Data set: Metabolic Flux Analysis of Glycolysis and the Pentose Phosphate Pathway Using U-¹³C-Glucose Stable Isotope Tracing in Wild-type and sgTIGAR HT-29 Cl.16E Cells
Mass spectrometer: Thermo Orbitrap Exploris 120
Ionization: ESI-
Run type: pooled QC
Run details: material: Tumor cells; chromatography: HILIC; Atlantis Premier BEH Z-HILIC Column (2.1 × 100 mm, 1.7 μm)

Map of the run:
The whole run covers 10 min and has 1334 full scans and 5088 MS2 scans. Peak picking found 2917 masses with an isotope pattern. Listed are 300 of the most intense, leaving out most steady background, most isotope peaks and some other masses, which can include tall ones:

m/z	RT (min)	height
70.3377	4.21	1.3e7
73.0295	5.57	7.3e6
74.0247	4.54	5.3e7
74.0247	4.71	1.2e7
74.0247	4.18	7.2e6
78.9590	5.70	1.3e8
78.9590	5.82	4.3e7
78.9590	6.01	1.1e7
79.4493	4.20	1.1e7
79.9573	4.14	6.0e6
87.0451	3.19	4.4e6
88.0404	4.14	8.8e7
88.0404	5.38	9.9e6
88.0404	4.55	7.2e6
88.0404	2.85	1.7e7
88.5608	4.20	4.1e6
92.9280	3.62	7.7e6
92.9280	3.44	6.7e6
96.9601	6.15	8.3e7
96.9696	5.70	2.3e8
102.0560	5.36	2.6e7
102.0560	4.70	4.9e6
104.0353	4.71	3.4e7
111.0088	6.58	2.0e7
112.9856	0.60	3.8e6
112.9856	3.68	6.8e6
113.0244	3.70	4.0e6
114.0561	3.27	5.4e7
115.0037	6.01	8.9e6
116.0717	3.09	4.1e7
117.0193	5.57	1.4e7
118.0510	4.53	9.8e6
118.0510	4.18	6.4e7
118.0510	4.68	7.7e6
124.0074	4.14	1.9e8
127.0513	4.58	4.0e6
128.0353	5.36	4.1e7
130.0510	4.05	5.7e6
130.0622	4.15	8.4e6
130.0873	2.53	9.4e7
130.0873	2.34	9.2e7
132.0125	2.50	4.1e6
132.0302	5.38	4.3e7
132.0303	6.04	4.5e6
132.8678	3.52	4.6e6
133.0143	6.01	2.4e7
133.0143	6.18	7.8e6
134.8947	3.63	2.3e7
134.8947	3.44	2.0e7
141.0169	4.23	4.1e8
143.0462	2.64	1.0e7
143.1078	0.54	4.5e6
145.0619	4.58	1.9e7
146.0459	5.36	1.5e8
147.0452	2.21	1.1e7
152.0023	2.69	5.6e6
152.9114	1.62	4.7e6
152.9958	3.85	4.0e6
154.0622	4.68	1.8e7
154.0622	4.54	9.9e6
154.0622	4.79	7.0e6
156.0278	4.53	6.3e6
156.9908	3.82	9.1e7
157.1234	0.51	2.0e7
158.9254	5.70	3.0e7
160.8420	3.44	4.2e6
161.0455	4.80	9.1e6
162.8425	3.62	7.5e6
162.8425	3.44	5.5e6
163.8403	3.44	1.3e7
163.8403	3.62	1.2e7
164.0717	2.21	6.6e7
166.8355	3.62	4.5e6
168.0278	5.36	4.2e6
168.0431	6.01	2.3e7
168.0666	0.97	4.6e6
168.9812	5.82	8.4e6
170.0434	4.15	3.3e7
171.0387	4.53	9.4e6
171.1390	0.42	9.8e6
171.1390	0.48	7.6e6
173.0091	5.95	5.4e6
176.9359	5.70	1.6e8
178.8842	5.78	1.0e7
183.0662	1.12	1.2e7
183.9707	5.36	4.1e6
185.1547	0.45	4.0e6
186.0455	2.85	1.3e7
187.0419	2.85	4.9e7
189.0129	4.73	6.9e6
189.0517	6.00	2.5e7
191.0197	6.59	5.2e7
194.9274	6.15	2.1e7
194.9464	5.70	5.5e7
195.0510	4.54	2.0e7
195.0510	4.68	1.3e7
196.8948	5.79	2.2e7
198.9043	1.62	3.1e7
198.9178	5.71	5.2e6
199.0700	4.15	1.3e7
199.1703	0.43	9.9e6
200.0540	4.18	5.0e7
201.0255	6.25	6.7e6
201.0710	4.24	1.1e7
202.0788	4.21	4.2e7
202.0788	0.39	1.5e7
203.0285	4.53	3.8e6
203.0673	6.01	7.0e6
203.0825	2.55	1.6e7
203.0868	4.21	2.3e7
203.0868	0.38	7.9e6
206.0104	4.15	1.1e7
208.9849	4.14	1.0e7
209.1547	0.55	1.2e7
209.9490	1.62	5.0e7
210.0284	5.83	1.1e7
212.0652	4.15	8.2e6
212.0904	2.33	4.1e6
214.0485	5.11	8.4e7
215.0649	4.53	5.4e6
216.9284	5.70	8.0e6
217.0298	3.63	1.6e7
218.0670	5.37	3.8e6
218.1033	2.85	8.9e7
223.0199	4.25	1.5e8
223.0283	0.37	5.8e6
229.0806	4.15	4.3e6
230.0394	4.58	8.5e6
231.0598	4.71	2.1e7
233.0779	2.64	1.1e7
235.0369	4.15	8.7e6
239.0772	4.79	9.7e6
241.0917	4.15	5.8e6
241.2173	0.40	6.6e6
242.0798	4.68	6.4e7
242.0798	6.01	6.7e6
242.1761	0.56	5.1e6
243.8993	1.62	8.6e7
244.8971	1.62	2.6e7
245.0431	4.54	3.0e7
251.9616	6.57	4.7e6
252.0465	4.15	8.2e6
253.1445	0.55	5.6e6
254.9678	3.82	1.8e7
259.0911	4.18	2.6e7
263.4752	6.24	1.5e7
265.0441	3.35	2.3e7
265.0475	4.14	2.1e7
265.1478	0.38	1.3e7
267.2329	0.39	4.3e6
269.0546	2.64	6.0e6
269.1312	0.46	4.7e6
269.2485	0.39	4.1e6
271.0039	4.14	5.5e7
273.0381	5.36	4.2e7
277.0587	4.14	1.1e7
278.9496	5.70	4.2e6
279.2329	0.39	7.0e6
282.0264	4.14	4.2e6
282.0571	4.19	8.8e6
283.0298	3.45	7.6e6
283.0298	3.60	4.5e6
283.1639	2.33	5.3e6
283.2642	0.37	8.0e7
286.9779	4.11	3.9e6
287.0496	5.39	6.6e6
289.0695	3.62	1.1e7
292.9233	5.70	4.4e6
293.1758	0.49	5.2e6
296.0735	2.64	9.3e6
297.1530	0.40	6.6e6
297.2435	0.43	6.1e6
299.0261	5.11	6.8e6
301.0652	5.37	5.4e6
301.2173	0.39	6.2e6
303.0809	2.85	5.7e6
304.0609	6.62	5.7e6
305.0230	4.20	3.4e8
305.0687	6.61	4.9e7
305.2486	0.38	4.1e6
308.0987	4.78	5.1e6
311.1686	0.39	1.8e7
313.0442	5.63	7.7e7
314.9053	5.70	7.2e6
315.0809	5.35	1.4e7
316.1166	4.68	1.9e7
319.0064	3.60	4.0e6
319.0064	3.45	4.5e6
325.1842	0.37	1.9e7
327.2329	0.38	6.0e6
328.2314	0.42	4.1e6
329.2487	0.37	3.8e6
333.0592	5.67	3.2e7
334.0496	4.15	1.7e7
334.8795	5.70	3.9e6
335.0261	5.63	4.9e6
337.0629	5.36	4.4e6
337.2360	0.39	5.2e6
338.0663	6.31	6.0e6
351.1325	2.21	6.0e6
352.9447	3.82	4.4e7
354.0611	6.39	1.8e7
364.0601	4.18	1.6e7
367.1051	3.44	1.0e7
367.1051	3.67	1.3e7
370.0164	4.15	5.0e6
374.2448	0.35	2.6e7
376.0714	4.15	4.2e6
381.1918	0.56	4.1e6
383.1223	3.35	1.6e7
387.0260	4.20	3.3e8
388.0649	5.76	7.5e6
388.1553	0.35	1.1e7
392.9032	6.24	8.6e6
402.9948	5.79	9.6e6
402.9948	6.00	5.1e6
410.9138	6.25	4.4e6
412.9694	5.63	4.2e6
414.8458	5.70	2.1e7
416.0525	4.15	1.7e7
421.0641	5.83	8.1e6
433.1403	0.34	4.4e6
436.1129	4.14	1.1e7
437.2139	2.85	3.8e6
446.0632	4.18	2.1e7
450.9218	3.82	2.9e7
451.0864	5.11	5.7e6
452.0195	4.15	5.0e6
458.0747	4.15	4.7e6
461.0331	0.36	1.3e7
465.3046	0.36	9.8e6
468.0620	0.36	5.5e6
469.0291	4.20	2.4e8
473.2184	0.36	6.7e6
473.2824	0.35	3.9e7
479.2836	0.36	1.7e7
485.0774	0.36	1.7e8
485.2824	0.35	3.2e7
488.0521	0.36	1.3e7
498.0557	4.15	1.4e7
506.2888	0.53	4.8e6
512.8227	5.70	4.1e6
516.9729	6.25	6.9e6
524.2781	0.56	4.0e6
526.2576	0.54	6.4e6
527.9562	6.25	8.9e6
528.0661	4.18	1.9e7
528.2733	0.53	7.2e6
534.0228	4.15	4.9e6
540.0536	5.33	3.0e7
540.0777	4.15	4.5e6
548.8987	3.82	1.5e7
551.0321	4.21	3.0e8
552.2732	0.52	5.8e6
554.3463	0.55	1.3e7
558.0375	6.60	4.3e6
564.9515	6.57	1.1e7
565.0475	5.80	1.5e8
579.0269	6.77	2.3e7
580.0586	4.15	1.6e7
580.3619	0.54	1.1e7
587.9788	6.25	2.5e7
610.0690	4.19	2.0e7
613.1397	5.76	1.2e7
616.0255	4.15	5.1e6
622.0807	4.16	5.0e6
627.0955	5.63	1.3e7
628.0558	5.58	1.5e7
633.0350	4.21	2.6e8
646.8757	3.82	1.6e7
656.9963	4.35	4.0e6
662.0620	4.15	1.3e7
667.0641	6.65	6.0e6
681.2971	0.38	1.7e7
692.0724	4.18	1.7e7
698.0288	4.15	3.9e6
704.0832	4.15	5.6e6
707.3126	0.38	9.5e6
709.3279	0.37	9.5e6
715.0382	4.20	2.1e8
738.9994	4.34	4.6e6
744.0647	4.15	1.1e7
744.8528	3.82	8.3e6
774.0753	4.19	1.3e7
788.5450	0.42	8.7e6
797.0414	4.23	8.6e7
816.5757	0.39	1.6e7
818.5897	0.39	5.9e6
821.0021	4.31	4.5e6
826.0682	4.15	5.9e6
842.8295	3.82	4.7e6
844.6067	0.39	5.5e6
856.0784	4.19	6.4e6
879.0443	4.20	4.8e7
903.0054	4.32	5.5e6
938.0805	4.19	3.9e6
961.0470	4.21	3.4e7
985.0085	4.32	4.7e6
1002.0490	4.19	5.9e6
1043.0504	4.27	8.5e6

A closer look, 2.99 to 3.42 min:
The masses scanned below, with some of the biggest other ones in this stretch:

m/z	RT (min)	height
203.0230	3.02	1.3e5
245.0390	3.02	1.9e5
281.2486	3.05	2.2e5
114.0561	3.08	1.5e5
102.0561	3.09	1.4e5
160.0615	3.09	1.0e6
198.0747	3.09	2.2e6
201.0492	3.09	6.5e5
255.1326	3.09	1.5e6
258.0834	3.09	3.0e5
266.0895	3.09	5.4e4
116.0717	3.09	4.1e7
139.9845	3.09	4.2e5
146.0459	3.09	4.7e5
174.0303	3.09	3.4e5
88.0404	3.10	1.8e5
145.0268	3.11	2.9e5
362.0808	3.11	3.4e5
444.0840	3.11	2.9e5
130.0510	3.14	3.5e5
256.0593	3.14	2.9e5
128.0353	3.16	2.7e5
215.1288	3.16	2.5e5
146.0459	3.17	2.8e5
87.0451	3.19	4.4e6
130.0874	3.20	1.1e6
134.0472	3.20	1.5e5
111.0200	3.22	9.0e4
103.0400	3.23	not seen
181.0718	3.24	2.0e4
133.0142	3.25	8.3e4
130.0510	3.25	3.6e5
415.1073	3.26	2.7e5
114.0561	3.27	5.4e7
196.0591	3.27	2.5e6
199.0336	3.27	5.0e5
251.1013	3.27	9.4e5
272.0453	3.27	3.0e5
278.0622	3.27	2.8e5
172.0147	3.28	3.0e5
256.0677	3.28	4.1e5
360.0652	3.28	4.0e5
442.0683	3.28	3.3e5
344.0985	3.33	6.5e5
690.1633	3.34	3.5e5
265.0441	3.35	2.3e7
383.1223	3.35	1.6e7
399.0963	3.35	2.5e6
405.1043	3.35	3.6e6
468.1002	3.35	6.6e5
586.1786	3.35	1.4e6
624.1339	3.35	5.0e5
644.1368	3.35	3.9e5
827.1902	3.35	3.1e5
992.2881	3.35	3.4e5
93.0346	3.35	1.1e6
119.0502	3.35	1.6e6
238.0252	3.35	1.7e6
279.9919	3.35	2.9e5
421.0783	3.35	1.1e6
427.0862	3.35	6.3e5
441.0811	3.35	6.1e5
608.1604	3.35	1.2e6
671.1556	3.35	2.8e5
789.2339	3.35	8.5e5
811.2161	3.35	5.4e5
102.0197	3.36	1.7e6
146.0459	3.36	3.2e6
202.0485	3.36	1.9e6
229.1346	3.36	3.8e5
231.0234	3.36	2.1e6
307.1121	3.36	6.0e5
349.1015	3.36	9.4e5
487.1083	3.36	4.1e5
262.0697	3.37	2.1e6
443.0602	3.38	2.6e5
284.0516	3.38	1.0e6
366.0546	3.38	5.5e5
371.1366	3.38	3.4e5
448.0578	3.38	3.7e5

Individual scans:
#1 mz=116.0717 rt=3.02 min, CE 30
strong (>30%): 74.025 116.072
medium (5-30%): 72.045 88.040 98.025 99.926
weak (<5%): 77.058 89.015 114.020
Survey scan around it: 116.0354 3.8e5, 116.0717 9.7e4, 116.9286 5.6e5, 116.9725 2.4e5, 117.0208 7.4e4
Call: Likely formula C5H11NO2 ([M-H]-, ion C5H10NO2-).
Annotated peaks:
m/z 72.045 C3H6NO- loss of C2H4O
m/z 74.025 C2H4NO2- loss of C3H6
m/z 88.040 C3H6NO2- loss of C2H4
m/z 116.072 precursor
Ranked candidates for C5H11NO2 [M-H]-:
VALINE, CC(C)C(N)C(=O)O, p=0.16
Norvaline, CCCC(N)C(=O)O, p=0.09
none of these, p=0.75

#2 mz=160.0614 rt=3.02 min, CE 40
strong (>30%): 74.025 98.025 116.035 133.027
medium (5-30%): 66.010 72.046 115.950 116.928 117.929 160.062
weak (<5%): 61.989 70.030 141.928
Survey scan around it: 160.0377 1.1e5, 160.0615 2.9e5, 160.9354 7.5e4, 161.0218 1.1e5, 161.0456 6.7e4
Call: The ion is C6H10NO4-.
Annotated peaks:
m/z 70.030 C3H4NO- loss of C3H6O3
m/z 72.046 C3H6NO- loss of C3H4O3
m/z 74.025 C2H4NO2- loss of C4H6O2
m/z 98.025 C4H4NO2- loss of C2H6O2
m/z 116.035 C4H6NO3- loss of C2H4O
m/z 160.062 precursor

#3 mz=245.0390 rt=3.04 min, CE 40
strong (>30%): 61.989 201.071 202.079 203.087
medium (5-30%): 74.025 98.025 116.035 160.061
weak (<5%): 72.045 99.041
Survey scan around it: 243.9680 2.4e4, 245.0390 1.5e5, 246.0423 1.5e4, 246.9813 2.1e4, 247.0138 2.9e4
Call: Low-mass fragments fit 116.035 C4H6NO3-, 74.025 C2H4NO2-. Possible markers: 74.025 (glycinate). No confident formula. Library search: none.

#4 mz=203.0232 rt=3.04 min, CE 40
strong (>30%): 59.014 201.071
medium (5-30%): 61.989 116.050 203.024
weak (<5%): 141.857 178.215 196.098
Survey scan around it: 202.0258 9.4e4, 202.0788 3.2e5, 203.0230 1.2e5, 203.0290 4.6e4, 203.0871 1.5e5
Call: Low-mass fragments fit 59.014 C2H3O2-. No confident formula. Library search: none. The spectrum may be mixed.

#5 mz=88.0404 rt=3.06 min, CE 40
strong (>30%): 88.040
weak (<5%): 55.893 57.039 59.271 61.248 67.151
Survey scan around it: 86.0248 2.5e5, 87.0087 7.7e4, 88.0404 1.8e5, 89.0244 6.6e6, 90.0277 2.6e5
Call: The ion is C3H6NO2-. Possibly formed in the source.

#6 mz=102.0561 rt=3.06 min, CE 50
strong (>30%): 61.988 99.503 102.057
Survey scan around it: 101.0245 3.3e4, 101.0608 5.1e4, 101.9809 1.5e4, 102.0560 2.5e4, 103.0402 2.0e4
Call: The ion is C4H8NO2-. This scan alone may not settle the call.

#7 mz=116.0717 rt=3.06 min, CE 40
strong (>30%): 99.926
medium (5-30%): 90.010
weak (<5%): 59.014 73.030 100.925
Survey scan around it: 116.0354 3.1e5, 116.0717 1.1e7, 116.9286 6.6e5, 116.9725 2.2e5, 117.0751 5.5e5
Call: The ion is C5H10NO2-. Much of the strong signal is not assigned to this ion.

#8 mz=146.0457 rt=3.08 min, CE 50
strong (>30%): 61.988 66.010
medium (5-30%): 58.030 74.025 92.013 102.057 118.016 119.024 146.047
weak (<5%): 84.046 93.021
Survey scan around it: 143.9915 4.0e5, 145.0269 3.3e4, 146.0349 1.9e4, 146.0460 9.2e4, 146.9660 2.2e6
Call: The ion is C5H8NO4-.
Annotated peaks:
m/z 58.030 C2H4NO- loss of C3H4O3
m/z 74.025 C2H4NO2- loss of C3H4O2
m/z 84.046 C4H6NO- loss of CH2O3
m/z 102.057 C4H8NO2- loss of CO2
m/z 146.047 precursor

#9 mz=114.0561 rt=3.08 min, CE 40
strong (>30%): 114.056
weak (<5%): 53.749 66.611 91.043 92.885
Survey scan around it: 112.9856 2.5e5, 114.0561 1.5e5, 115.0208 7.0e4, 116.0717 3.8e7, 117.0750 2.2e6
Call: Best ion formula, uncertain: C5H8NO2-. Another ion of the same compound would help confirm this.

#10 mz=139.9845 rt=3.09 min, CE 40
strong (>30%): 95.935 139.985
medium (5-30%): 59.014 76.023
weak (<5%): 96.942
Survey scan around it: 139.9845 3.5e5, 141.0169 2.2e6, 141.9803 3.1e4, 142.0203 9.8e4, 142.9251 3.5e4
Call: Likely formula C2H7NO2S2 ([M-H]-, ion C2H6NO2S2-).
Annotated peaks:
m/z 59.014 C2H3O2- loss of H3NS2
m/z 76.023 C2H6NS- loss of O2S
m/z 96.942 HO2S2- loss of C2H5N
m/z 139.985 precursor
Ranked candidates for C2H7NO2S2 [M-H]-:
[hydroxysulfonothioyl(methyl)amino]methane, CN(C)S(=O)(O)=S, p=0.48
Thiotaurine, NCCS(=O)(O)=S, p=0.09
none of these, p=0.43

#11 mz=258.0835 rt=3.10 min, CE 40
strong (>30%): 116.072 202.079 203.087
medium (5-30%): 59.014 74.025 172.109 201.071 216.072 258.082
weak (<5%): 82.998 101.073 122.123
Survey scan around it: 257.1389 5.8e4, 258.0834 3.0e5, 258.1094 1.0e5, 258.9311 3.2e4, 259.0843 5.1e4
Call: Low-mass fragments fit 74.025 C2H4NO2-, 59.014 C2H3O2-. No confident formula. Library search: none.

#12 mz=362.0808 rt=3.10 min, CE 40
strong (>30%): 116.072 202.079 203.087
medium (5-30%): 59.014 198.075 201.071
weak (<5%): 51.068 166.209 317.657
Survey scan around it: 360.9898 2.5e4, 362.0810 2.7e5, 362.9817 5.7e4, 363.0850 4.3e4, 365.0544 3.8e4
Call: Low-mass fragments fit 116.072 C5H10NO2-, 59.014 C2H3O2-. No confident formula. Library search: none.

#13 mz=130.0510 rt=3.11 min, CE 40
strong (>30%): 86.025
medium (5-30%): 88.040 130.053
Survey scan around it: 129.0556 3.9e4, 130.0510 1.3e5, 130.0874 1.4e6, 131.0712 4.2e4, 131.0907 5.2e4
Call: The ion is C5H8NO3-.
Annotated peaks:
m/z 86.025 C3H4NO2- loss of C2H4O
m/z 88.040 C3H6NO2- loss of C2H2O

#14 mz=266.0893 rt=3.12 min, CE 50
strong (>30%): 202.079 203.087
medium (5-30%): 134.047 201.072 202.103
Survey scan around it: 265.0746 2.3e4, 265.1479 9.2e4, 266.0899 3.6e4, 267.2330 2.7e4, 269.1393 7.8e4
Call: Best ion formula, uncertain: C10H12N5O4-. Much of the strong signal is not assigned to this ion.

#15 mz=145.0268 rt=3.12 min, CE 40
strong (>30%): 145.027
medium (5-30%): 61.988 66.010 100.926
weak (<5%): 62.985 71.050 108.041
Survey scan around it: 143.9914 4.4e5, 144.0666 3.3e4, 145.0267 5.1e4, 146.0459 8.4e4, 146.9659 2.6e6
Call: The ion is C5HN6-. This scan alone may not settle the call.

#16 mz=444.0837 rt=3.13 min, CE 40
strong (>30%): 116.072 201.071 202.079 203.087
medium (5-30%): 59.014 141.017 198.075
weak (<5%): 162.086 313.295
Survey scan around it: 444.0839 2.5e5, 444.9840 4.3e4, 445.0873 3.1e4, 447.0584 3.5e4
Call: Low-mass fragments fit 116.072 C5H10NO2-, 59.014 C2H3O2-. No confident formula. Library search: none.

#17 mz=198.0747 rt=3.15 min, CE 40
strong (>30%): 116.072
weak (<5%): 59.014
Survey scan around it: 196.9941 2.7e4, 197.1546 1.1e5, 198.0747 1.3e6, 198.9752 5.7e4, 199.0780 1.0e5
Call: Appears at about the same time as scan 1, and together they fit one molecule, C5H11NO2, as [M-H]- there and [M-H+CH3COONa]- here. The ion is then C7H13NNaO4-.
Annotated peaks:
m/z 116.072 C5H10NO2- loss of C2H3NaO2

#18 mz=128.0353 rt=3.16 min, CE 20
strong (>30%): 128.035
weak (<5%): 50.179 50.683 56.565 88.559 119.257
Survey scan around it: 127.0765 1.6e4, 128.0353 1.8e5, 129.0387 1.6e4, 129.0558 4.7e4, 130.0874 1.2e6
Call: The ion is C5H6NO3-. This scan alone may not settle the call.

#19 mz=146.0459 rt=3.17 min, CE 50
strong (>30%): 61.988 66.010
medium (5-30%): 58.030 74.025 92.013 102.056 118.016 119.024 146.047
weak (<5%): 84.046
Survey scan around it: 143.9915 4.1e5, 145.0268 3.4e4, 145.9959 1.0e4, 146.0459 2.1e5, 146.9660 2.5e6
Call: The ion is C5H8NO4-.
Annotated peaks:
m/z 58.030 C2H4NO- loss of C3H4O3
m/z 74.025 C2H4NO2- loss of C3H4O2
m/z 102.056 C4H8NO2- loss of CO2
m/z 146.047 precursor

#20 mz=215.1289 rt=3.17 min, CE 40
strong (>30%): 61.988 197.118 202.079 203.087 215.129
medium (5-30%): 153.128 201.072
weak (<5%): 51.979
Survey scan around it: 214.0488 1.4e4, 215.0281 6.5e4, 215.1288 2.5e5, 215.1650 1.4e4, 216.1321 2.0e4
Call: Best ion formula, uncertain: C11H19O4-. Much of the strong signal is not assigned to this ion.

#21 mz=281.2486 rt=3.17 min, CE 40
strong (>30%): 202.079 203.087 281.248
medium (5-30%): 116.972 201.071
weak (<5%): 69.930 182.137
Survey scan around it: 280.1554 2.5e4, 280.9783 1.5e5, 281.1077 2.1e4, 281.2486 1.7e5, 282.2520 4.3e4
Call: The ion is C18H33O2-. Much of the strong signal is not assigned to this ion.

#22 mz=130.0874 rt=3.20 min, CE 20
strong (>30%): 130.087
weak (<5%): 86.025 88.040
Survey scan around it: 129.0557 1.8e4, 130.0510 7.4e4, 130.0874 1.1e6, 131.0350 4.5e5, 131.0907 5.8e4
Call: Likely formula C6H13NO2 ([M-H]-, ion C6H12NO2-). Likely class: Carboxylic acids and derivatives.
Annotated peaks:
m/z 86.025 C3H4NO2- loss of C3H8
m/z 88.040 C3H6NO2- loss of C3H6
m/z 130.087 precursor

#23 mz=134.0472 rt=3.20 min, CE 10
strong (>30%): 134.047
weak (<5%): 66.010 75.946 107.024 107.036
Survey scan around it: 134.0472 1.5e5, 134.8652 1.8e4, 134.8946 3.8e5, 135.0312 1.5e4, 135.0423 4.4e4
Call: The ion is C5H4N5-.
Annotated peaks:
m/z 107.036 C4H3N4- loss of HCN
m/z 134.047 precursor

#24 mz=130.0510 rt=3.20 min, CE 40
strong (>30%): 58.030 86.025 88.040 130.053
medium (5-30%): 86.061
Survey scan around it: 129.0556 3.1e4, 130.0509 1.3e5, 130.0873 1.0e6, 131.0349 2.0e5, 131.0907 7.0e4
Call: The ion is C5H8NO3-.
Annotated peaks:
m/z 58.030 C2H4NO- loss of C3H4O2
m/z 86.025 C3H4NO2- loss of C2H4O
m/z 86.061 C4H8NO- loss of CO2
m/z 88.040 C3H6NO2- loss of C2H2O

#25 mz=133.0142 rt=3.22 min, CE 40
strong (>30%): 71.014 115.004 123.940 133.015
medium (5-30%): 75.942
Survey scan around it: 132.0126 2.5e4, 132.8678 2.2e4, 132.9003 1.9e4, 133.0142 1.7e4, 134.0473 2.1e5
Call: The ion is C4H5O5-.
Annotated peaks:
m/z 71.014 C3H3O2- loss of CH2O3
m/z 115.004 C4H3O4- loss of H2O
m/z 133.015 precursor

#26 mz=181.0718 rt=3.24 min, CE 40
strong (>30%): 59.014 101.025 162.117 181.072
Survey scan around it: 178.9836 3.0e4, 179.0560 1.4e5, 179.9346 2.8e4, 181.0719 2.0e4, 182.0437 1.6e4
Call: Tentatively Mannitol, OCC(O)C(O)C(O)C(O)CO or a related isomer (C6H14O6, [M-H]-).
Annotated peaks:
m/z 59.014 C2H3O2- loss of C4H10O4
m/z 101.025 C4H5O3-
m/z 181.072 precursor
Ranked candidates for C6H14O6 [M-H]-:
Mannitol, OCC(O)C(O)C(O)C(O)CO, p=0.41
3-(hydroxymethyl)pentane-1,2,3,4,5-pentol, OCC(O)C(O)(CO)C(O)CO, p=0.07
1-methoxypentane-1,2,3,4,5-pentol, COC(O)C(O)C(O)C(O)CO, p=0.07
none of these, p=0.45

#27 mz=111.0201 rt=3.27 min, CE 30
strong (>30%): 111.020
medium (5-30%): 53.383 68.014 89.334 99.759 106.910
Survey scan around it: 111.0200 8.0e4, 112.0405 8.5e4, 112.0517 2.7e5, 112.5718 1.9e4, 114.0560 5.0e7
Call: Best ion formula, uncertain: C4H3N2O2-. This scan alone may not settle the call.

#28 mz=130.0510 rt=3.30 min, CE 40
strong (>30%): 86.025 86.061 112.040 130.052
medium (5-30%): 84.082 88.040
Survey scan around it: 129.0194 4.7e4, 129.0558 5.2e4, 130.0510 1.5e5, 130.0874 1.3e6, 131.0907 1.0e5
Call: The ion is C5H8NO3-.
Annotated peaks:
m/z 86.025 C3H4NO2- loss of C2H4O
m/z 86.061 C4H8NO- loss of CO2
m/z 88.040 C3H6NO2- loss of C2H2O
m/z 112.040 C5H6NO2- loss of H2O
m/z 130.052 precursor

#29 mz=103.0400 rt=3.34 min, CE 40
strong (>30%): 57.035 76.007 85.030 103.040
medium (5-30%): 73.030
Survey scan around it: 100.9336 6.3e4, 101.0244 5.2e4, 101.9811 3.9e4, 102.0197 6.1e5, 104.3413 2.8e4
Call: The ion is C4H7O3-.
Annotated peaks:
m/z 57.035 C3H5O- loss of CH2O2
m/z 73.030 C3H5O2- loss of CH2O
m/z 85.030 C4H5O2- loss of H2O
m/z 103.040 precursor

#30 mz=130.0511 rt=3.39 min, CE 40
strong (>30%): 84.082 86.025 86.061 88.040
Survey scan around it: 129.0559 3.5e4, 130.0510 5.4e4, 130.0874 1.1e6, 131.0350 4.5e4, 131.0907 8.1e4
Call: The ion is C5H8NO3-.
Annotated peaks:
m/z 86.025 C3H4NO2- loss of C2H4O
m/z 86.061 C4H8NO- loss of CO2
m/z 88.040 C3H6NO2- loss of C2H2O

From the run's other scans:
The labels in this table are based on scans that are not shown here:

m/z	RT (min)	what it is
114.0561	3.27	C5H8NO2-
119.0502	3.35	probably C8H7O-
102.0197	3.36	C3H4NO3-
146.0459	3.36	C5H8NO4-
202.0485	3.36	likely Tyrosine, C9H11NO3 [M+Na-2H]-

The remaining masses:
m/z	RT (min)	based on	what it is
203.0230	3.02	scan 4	not assigned
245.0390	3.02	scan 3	not assigned
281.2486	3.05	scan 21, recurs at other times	probably C18H33O2- (the spectrum may be mixed) (perhaps background, or a peak's tail)
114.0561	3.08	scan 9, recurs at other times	tentatively C5H8NO2- (perhaps background, or a peak's tail)
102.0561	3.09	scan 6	probably C4H8NO2-
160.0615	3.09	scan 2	C6H10NO4-
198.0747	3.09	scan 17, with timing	probably [M-H+CH3COONa]- of the molecule that gives 116.0717 (C5H11NO2)
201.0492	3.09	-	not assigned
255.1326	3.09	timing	probably [2M+Na-2H]- of the molecule that gives 116.0717 (C5H11NO2)
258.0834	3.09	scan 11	not assigned
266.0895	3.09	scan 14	tentatively C10H12N5O4- (the spectrum may be mixed)
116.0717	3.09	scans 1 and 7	probably C5H11NO2 [M-H]-
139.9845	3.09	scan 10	probably C2H7NO2S2 [M-H]-
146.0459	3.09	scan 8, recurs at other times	C5H8NO4- (perhaps background, or a peak's tail)
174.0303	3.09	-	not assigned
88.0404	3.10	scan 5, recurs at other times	probably C3H6NO2- (perhaps background, or a peak's tail)
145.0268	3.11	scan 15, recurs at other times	probably C5HN6- (perhaps background, or a peak's tail)
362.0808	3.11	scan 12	not assigned
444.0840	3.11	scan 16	not assigned
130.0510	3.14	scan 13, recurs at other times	C5H8NO3- (perhaps background, or a peak's tail)
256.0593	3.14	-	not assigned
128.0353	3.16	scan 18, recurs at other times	probably C5H6NO3- (perhaps background, or a peak's tail)
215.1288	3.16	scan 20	tentatively C11H19O4- (the spectrum may be mixed)
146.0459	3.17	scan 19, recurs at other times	C5H8NO4- (perhaps background, or a peak's tail)
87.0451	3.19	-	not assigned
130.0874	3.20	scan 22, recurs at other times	probably C6H13NO2 [M-H]- (perhaps background, or a peak's tail)
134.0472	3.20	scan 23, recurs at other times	C5H4N5- (perhaps background, or a peak's tail)
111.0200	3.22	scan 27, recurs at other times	tentatively C4H3N2O2- (perhaps background, or a peak's tail)
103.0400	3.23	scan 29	C4H7O3- (not in the survey scan, so doubtful)
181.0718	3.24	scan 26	tentatively Mannitol or an isomer, C6H14O6 [M-H]-
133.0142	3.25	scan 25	C4H5O5-
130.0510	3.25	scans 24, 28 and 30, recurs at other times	C5H8NO3- (perhaps background, or a peak's tail)
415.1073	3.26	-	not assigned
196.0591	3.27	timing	probably [M-H+CH3COONa]- of the molecule that gives 114.0561 (C5H9NO2)
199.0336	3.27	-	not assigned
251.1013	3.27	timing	probably [2M+Na-2H]- of the molecule that gives 114.0561 (C5H9NO2)
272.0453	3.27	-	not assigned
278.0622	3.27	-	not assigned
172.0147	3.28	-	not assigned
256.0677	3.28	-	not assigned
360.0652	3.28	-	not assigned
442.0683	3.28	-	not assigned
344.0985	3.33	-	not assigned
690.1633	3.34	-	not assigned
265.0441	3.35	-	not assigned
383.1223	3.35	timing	probably [2M+Na-2H]- of the molecule that gives 202.0485 (likely Tyrosine)
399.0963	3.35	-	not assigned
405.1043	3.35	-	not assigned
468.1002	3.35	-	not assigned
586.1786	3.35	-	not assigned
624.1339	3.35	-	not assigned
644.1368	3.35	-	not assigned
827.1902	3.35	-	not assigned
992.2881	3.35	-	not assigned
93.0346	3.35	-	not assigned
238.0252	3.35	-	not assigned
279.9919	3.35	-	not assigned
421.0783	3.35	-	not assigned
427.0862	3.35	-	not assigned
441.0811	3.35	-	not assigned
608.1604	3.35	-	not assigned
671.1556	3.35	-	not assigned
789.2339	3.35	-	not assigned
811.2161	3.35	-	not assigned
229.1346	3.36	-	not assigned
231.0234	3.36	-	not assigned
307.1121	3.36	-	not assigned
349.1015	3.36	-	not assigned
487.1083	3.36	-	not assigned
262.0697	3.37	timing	probably [M-H+CH3COONa]- of the molecule that gives 202.0485 (likely Tyrosine)
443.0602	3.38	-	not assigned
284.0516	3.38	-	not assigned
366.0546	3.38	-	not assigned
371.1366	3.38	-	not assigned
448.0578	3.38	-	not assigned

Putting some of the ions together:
- At 3.09 min, 3 masses probably come from one molecule, C5H11NO2: 116.0717 [M-H]-, 198.0747 [M-H+CH3COONa]- and 255.1326 [2M+Na-2H]-.
- At 3.27 min, 3 masses probably come from one molecule, C5H9NO2: 114.0561 [M-H]-, 196.0591 [M-H+CH3COONa]- and 251.1013 [2M+Na-2H]-.
- At 3.36 min, 3 masses probably come from one molecule, likely Tyrosine (C9H11NO3): 202.0485 [M+Na-2H]-, 262.0697 [M-H+CH3COONa]- and 383.1223 [2M+Na-2H]-.